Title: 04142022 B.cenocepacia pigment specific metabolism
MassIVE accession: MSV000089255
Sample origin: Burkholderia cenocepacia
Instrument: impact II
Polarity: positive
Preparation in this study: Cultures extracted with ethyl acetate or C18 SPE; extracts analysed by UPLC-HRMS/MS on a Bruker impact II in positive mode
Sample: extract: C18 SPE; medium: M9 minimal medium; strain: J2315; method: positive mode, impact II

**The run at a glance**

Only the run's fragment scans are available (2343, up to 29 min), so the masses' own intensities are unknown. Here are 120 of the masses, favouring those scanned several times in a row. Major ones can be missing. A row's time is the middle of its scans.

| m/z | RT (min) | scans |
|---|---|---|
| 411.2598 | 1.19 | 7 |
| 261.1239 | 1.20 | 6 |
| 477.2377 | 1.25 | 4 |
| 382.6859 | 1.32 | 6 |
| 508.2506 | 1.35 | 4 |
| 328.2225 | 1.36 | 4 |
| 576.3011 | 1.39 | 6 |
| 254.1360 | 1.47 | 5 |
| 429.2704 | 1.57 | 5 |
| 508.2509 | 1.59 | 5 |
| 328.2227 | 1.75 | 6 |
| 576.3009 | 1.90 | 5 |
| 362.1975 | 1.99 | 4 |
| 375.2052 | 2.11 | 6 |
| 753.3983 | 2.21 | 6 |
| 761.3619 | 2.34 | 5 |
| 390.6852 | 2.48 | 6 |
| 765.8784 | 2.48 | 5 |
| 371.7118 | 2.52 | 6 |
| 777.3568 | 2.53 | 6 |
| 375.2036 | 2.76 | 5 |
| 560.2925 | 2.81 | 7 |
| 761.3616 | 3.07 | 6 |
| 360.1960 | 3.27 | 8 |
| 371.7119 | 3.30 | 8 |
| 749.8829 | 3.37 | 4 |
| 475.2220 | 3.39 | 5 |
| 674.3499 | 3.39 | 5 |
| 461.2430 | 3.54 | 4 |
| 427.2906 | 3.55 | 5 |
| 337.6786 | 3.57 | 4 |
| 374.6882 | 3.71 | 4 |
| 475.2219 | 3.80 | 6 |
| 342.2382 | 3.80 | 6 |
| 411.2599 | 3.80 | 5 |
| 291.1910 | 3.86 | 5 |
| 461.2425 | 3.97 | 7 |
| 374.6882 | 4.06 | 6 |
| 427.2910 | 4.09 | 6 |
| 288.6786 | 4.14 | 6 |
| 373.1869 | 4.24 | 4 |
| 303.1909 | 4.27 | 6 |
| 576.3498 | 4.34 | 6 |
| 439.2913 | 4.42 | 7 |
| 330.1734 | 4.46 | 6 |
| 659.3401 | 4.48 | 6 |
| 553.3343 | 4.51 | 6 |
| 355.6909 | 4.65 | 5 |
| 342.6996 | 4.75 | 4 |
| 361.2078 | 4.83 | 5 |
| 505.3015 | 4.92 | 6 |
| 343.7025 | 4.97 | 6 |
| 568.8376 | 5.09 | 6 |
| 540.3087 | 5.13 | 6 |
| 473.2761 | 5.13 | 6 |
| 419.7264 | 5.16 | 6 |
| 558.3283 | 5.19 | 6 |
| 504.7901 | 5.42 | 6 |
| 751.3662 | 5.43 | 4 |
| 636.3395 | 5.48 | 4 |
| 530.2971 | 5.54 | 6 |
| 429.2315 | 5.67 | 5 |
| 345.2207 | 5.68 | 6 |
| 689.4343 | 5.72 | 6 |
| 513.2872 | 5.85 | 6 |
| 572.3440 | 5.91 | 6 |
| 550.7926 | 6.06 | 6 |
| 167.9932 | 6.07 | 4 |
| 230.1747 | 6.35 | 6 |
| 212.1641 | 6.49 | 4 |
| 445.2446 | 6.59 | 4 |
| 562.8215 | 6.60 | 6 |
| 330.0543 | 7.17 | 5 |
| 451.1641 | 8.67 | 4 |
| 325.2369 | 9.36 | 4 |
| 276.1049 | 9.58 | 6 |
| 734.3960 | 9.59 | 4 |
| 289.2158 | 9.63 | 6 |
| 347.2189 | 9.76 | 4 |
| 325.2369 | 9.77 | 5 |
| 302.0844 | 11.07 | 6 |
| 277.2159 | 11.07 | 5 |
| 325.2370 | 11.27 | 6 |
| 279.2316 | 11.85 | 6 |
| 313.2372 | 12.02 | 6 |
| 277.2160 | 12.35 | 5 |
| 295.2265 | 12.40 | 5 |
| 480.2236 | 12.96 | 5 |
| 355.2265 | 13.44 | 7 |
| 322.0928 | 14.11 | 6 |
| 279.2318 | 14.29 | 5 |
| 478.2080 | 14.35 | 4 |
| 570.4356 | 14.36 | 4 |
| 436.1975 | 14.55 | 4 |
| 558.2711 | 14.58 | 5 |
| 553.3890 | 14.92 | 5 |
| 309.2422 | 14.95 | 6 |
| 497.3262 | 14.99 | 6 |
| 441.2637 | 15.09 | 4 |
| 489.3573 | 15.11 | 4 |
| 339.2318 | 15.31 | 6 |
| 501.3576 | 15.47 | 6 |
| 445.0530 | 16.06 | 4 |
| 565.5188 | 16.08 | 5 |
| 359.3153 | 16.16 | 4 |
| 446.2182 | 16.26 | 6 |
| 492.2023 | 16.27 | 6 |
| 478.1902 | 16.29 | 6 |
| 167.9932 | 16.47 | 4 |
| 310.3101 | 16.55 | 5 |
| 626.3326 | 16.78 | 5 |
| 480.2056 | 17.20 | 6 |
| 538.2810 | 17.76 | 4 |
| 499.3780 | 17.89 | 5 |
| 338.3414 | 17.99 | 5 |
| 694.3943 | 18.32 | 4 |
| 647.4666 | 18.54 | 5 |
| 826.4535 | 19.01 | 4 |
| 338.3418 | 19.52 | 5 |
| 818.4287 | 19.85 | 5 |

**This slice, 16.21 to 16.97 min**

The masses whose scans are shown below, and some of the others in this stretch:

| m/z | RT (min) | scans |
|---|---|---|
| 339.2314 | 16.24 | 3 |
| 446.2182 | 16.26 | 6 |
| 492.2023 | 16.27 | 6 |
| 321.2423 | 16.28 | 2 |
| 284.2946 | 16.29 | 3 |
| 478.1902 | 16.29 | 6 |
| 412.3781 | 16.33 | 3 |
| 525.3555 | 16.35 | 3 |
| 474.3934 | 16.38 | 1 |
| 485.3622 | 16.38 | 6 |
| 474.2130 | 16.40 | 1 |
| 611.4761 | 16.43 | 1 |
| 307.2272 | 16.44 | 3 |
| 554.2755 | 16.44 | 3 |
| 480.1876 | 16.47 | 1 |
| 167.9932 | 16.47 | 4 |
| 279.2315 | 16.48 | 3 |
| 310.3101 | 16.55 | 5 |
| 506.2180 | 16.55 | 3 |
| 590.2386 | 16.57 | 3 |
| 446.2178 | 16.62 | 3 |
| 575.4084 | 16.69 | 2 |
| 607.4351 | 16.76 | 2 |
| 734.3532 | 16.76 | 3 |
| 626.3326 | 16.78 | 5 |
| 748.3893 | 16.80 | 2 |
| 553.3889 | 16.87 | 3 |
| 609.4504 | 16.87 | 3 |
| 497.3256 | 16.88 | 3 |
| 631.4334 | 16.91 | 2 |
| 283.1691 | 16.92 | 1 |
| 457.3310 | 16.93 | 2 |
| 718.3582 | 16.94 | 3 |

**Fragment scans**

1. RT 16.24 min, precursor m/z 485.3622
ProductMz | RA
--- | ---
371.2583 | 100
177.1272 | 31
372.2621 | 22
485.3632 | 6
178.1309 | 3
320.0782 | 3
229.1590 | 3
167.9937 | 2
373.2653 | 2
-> Best ion formula, uncertain: C31H49O4+.
Fragment ions: 485.3632 precursor | 371.2583 C24H35O3+ | 177.1272 C12H17O+

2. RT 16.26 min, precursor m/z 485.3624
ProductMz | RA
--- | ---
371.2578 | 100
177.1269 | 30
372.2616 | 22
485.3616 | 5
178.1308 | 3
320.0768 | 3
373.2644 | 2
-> Best ion formula, uncertain: C31H49O4+.
Fragment ions: 485.3616 precursor | 371.2578 C24H35O3+ | 177.1269 C12H17O+

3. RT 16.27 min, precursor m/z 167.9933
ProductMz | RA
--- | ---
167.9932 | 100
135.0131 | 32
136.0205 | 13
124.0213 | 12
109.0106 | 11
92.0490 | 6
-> [M+H]+, C7H5NS2, Sc1nc2ccccc2s1, 2-Mercaptobenzothiazole [level 2].
Fragment ions: 167.9932 precursor | 136.0205 C7H6NS+ (S lost) | 135.0131 C7H5NS+• | 124.0213 C6H6NS+ (CS lost) | 109.0106 C6H5S+ (CHNS lost) | 92.0490 C6H6N+ (CS2 lost)

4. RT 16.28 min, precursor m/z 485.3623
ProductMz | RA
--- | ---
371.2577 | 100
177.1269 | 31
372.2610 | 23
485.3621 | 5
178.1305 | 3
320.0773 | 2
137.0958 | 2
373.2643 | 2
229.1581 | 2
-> Best ion formula, uncertain: C31H49O4+.
Fragment ions: 485.3621 precursor | 371.2577 C24H35O3+ | 177.1269 C12H17O+

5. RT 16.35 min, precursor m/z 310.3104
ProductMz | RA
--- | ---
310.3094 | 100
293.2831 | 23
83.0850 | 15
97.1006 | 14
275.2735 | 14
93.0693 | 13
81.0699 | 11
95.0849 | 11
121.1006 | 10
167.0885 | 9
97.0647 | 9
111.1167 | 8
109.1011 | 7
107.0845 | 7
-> Likely the lipid FA 20:1 amide (C20H39NO, [M+H]+).
Fragment ions: 310.3094 precursor | 293.2831 C20H37O+ (NH3 lost) | 275.2735 C20H35+ (H2O + NH3 lost) | 121.1006 C9H13+ | 111.1167 C8H15+ | 109.1011 C8H13+ | 107.0845 C8H11+ | 97.1006 C7H13+ | 97.0647 C6H9O+ | 95.0849 C7H11+ | 93.0693 C7H9+ | 83.0850 C6H11+ | 81.0699 C6H9+

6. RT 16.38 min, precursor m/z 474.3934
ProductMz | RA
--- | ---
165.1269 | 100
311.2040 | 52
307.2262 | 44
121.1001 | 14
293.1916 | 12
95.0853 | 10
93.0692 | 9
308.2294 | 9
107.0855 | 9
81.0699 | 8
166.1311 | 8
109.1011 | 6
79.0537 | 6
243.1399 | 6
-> Composition C30H52NO3+; not identified further.
Ranked candidates for C30H48O3 [M+NH4]+: 0.08 Trametenolic acid, CC(C)=CCCC(C(=O)O)C1CCC2(C)C3=C(CCC12C)C1(C)CCC(O)C(C)(C)C1CC3 | 0.05 Pyrocincholic acid methyl ester, COC(=O)C12CCC3=C(CCC4C3(C)CCC3C(C)(C)C(O)CCC43C)C1CC(C)(C)CC2 | 0.04 Bryonolic acid, CC1(C(=O)O)CCC2(C)CCC3(C)C4=C(CCC3(C)C2C1)C1(C)CCC(O)C(C)(C)C1CC4 | 0.83 none of these
Fragment ions: 307.2262 C19H31O3+ | 165.1269 C11H17O+ | 121.1001 C9H13+ | 109.1011 C8H13+ | 107.0855 C8H11+ | 95.0853 C7H11+ | 93.0692 C7H9+ | 81.0699 C6H9+ | 79.0537 C6H7+

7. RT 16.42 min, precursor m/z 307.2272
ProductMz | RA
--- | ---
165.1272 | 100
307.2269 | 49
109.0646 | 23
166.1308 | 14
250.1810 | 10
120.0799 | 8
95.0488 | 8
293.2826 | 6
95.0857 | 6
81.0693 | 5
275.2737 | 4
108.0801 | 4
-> Composition C19H31O3+; not identified further.
Ranked candidates for C19H30O3 [M+H]+: 0.26 9-(3-methyl-5-pentylfuran-2-yl)non-8-enoic acid, CCCCCc1cc(C)c(C=CCCCCCCC(=O)O)o1 | 0.74 none of these
Fragment ions: 307.2269 precursor | 165.1272 C11H17O+ | 109.0646 C7H9O+ | 95.0857 C7H11+ | 95.0488 C6H7O+ | 81.0693 C6H9+

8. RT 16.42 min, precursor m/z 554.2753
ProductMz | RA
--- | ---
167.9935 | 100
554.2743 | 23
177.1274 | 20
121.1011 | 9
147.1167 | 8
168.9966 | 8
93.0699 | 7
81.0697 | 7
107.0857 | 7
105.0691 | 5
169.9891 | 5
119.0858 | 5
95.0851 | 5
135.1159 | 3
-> Fragments with one fitting formula: 147.1167 C11H15+, 121.1011 C9H13+, 119.0858 C9H11+, 107.0857 C8H11+, 105.0691 C8H9+, 95.0851 C7H11+, 93.0699 C7H9+, 81.0697 C6H9+.

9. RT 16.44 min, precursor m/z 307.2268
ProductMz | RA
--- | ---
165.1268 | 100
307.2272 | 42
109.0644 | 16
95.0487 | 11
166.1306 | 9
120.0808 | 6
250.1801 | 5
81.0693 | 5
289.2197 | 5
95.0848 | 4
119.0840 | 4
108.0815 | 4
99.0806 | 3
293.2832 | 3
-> Composition C19H31O3+; not identified further.
Ranked candidates for C19H30O3 [M+H]+: 0.26 9-(3-methyl-5-pentylfuran-2-yl)non-8-enoic acid, CCCCCc1cc(C)c(C=CCCCCCCC(=O)O)o1 | 0.74 none of these
Fragment ions: 307.2272 precursor | 165.1268 C11H17O+ | 109.0644 C7H9O+ | 95.0487 C6H7O+ | 81.0693 C6H9+

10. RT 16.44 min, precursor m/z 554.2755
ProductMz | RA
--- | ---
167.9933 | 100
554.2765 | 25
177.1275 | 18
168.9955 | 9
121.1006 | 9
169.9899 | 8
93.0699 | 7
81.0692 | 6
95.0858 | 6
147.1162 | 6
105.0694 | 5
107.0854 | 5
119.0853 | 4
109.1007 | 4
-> Fragments with one fitting formula: 147.1162 C11H15+, 121.1006 C9H13+, 107.0854 C8H11+, 105.0694 C8H9+, 95.0858 C7H11+, 93.0699 C7H9+, 81.0692 C6H9+.

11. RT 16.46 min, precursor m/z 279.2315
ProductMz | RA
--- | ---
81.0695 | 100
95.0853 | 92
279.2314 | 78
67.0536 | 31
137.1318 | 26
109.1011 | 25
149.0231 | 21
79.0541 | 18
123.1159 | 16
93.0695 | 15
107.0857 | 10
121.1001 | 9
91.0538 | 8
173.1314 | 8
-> Composition C18H31O2+; not identified further.
Fragment ions: 279.2314 precursor | 137.1318 C10H17+ | 123.1159 C9H15+ | 121.1001 C9H13+ | 109.1011 C8H13+ | 107.0857 C8H11+ | 95.0853 C7H11+ | 93.0695 C7H9+ | 91.0538 C7H7+ | 81.0695 C6H9+ | 79.0541 C6H7+ | 67.0536 C5H7+

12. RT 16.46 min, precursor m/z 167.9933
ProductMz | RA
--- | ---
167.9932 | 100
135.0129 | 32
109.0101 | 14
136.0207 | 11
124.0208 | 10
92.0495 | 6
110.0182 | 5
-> [M+H]+ of 2-Mercaptobenzothiazole (C7H5NS2); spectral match. Sc1nc2ccccc2s1.
Fragment ions: 167.9932 precursor | 136.0207 C7H6NS+ (S lost) | 135.0129 C7H5NS+• | 124.0208 C6H6NS+ (CS lost) | 110.0182 C6H6S+• | 109.0101 C6H5S+ (CHNS lost) | 92.0495 C6H6N+ (CS2 lost)

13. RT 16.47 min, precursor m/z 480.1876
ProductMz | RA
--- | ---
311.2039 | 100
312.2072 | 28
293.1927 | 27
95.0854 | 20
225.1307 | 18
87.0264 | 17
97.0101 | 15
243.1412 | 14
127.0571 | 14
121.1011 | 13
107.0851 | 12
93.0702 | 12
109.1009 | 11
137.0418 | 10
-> Best ion formula, uncertain: C24H34NO5S2+.
Fragment ions: 311.2039 C18H31O2S+ | 293.1927 C18H29OS+ | 243.1412 C13H23O2S+ | 225.1307 C13H21OS+ | 137.0418 C8H9S+ | 127.0571 C7H11S+ | 121.1011 C9H13+ | 109.1009 C8H13+ | 107.0851 C8H11+ | 97.0101 C5H5S+ | 95.0854 C7H11+ | 93.0702 C7H9+ | 87.0264 C4H7S+

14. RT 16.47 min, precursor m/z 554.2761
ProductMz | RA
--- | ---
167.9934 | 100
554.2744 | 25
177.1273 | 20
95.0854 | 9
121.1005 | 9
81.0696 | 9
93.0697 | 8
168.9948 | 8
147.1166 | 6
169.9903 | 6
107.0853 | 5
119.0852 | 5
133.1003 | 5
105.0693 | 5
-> Fragments with one fitting formula: 147.1166 C11H15+, 121.1005 C9H13+, 119.0852 C9H11+, 107.0853 C8H11+, 95.0854 C7H11+, 93.0697 C7H9+, 81.0696 C6H9+.

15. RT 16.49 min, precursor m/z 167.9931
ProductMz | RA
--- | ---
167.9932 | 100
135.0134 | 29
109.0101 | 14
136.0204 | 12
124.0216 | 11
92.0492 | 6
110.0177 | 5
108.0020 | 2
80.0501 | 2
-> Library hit: 2-Mercaptobenzothiazole; C7H5NS2; [M+H]+; Sc1nc2ccccc2s1.
Fragment ions: 167.9932 precursor | 136.0204 C7H6NS+ (S lost) | 135.0134 C7H5NS+• | 124.0216 C6H6NS+ (CS lost) | 110.0177 C6H6S+• | 109.0101 C6H5S+ (CHNS lost) | 92.0492 C6H6N+ (CS2 lost)

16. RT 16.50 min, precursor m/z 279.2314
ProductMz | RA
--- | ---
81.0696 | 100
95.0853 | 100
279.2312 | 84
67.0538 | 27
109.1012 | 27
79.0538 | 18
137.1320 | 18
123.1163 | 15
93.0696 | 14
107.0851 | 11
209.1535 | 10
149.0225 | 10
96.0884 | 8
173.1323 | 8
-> Composition C18H31O2+; not identified further.
Fragment ions: 279.2312 precursor | 209.1535 C13H21O2+ (C5H10 lost) | 137.1320 C10H17+ | 123.1163 C9H15+ | 109.1012 C8H13+ | 107.0851 C8H11+ | 95.0853 C7H11+ | 93.0696 C7H9+ | 81.0696 C6H9+ | 79.0538 C6H7+ | 67.0538 C5H7+

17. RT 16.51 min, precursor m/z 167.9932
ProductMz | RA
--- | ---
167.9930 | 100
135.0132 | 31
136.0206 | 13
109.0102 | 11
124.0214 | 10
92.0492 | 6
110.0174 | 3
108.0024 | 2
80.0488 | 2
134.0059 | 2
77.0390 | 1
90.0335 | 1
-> Neutral formula C7H5NS2 ([M+H]+); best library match 2-Mercaptobenzothiazole, SMILES Sc1nc2ccccc2s1.
Fragment ions: 167.9930 precursor | 136.0206 C7H6NS+ (S lost) | 135.0132 C7H5NS+• | 124.0214 C6H6NS+ (CS lost) | 110.0174 C6H6S+• | 109.0102 C6H5S+ (CHNS lost) | 92.0492 C6H6N+ (CS2 lost)

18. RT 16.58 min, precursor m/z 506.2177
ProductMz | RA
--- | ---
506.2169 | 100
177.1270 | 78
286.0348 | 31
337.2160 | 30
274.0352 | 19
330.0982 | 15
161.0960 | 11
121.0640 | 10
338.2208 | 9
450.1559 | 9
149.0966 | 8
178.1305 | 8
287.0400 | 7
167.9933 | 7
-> Losses from the precursor: C4H8 to 450.1559.

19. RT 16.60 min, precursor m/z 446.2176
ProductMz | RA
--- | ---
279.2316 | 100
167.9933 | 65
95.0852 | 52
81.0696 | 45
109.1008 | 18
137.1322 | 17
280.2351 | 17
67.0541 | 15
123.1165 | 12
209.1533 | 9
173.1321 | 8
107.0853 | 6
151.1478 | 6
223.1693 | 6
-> Fragments with one fitting formula: 173.1321 C13H17+, 151.1478 C11H19+, 137.1322 C10H17+, 123.1165 C9H15+, 109.1008 C8H13+, 107.0853 C8H11+, 95.0852 C7H11+, 81.0696 C6H9+, 67.0541 C5H7+.

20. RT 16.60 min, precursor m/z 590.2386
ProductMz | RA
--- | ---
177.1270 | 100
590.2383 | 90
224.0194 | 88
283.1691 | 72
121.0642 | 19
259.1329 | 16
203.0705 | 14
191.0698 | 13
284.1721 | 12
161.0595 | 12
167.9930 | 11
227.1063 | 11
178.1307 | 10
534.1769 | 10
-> Losses from the precursor: C4H8 to 534.1769. Fragments with one fitting formula: 121.0642 C8H9O+.

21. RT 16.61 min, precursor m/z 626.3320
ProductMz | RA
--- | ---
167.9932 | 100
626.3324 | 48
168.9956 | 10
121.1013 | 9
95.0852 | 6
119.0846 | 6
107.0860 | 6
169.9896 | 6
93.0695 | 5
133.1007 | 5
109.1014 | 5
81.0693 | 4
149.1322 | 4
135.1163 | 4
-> Fragments with one fitting formula: 121.1013 C9H13+, 119.0846 C9H11+, 95.0852 C7H11+, 93.0695 C7H9+. Tentative formulas, best first: C36H52NO4S2+ 0.11.

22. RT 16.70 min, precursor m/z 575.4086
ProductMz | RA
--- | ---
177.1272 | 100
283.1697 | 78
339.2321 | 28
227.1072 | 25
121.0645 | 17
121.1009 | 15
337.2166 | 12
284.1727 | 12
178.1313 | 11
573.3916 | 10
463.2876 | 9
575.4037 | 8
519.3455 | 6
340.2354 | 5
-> Fragments with one fitting formula: 121.1009 C9H13+, 121.0645 C8H9O+.

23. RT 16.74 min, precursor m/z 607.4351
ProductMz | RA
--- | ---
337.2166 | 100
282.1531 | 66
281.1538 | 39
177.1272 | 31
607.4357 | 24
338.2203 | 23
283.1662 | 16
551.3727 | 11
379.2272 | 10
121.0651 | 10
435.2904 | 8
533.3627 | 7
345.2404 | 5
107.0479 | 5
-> Losses from the precursor: C4H8 to 551.3727. Fragments with one fitting formula: 121.0651 C8H9O+.

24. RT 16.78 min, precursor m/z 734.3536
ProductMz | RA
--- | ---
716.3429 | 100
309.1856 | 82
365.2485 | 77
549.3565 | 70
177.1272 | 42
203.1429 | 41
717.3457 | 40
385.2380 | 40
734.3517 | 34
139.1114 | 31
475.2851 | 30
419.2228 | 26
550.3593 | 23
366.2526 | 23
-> Losses from the precursor: H2O to 716.3429. Fragments with one fitting formula: 139.1114 C9H15O+.

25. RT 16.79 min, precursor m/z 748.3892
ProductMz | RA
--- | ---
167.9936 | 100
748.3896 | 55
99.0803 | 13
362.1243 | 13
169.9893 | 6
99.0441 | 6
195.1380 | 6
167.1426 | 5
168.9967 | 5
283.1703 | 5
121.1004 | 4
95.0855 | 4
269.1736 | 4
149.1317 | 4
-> Fragments with one fitting formula: 167.1426 C11H19O+, 99.0803 C6H11O+, 99.0441 C5H7O2+.

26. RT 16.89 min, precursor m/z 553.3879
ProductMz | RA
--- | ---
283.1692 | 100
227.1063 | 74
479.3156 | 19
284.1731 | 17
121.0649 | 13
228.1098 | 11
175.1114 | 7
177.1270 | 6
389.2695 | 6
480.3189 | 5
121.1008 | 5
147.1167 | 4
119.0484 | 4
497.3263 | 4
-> Ion C35H53O5+, likely [M+H]+ of C35H52O5; structure open.
Fragment ions: 497.3263 C31H45O5+ (C4H8 lost) | 479.3156 C31H43O4+ (C4H10O lost) | 283.1692 C19H23O2+ | 227.1063 C15H15O2+ | 177.1270 C12H17O+ | 175.1114 C12H15O+ | 147.1167 C11H15+ | 121.1008 C9H13+ | 121.0649 C8H9O+ | 119.0484 C8H7O+

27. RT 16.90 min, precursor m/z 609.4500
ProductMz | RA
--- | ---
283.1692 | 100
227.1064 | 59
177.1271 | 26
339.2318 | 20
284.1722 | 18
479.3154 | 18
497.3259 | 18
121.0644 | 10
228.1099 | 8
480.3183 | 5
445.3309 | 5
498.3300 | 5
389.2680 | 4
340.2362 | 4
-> Ion C39H61O5+, likely [M+H]+ of C39H60O5; structure open.
Fragment ions: 497.3259 C31H45O5+ | 479.3154 C31H43O4+ | 445.3309 C28H45O4+ | 389.2680 C24H37O4+ | 339.2318 C23H31O2+ | 283.1692 C19H23O2+ | 227.1064 C15H15O2+ | 177.1271 C12H17O+ | 121.0644 C8H9O+

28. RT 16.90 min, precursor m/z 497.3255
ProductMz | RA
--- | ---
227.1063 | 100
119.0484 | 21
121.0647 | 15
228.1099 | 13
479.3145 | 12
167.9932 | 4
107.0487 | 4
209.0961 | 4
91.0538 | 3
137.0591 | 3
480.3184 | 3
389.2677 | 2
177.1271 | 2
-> Best ion formula, uncertain: C31H45O5+.
Fragment ions: 479.3145 C31H43O4+ (H2O lost) | 227.1063 C15H15O2+ | 121.0647 C8H9O+ | 119.0484 C8H7O+

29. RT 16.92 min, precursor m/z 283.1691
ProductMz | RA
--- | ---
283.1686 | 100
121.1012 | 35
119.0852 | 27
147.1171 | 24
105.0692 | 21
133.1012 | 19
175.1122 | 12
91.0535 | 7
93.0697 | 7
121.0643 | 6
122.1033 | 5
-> Composition C19H23O2+; not identified further.
Fragment ions: 283.1686 precursor | 175.1122 C12H15O+ | 147.1171 C11H15+ | 133.1012 C10H13+ | 121.1012 C9H13+ | 121.0643 C8H9O+ | 119.0852 C9H11+ | 105.0692 C8H9+ | 93.0697 C7H9+ | 91.0535 C7H7+

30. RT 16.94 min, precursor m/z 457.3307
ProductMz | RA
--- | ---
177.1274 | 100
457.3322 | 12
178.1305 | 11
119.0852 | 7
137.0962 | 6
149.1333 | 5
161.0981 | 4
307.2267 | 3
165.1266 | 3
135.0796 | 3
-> Fragments with one fitting formula: 137.0962 C9H13O+, 119.0852 C9H11+.

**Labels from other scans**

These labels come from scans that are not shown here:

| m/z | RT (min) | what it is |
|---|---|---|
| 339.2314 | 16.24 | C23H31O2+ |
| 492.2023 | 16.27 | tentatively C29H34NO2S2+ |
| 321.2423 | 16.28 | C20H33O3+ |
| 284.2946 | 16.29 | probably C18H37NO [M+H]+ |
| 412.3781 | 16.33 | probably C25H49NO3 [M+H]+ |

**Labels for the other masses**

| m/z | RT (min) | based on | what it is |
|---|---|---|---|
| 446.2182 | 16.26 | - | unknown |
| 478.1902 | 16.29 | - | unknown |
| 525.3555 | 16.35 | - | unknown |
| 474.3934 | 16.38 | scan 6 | C30H52NO3+ |
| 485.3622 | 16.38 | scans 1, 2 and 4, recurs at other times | tentatively C31H49O4+ (perhaps background, or a peak's tail) |
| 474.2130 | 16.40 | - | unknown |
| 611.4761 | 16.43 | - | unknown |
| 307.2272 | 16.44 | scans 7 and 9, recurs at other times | C19H31O3+ (perhaps background, or a peak's tail) |
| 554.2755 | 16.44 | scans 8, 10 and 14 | unknown |
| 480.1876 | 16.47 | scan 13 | tentatively C24H34NO5S2+ |
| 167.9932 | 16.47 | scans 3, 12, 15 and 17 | putatively 2-Mercaptobenzothiazole, C7H5NS2 [M+H]+, usually a lab contaminant |
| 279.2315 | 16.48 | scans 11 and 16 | C18H31O2+ |
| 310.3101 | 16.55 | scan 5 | likely FA 20:1 amide, C20H39NO [M+H]+, usually a lab contaminant |
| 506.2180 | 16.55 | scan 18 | unknown |
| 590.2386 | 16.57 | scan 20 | unknown |
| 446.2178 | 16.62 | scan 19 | unknown |
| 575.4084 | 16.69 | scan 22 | unknown |
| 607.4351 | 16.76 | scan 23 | unknown |
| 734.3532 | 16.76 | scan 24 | unknown |
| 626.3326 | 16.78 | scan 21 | unknown |
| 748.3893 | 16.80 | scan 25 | unknown |
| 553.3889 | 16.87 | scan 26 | probably C35H52O5 [M+H]+ |
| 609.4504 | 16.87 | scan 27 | probably C39H60O5 [M+H]+ |
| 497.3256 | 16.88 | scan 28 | tentatively C31H45O5+ |
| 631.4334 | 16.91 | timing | probably [M+Na]+ of the molecule that gives 609.4504 (C39H60O5) |
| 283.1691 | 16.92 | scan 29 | C19H23O2+ |
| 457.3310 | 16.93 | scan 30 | unknown |
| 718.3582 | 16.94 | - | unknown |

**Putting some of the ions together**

- At 16.87 min, 2 masses probably come from one molecule, C39H60O5: 609.4504 [M+H]+ and 631.4334 [M+Na]+.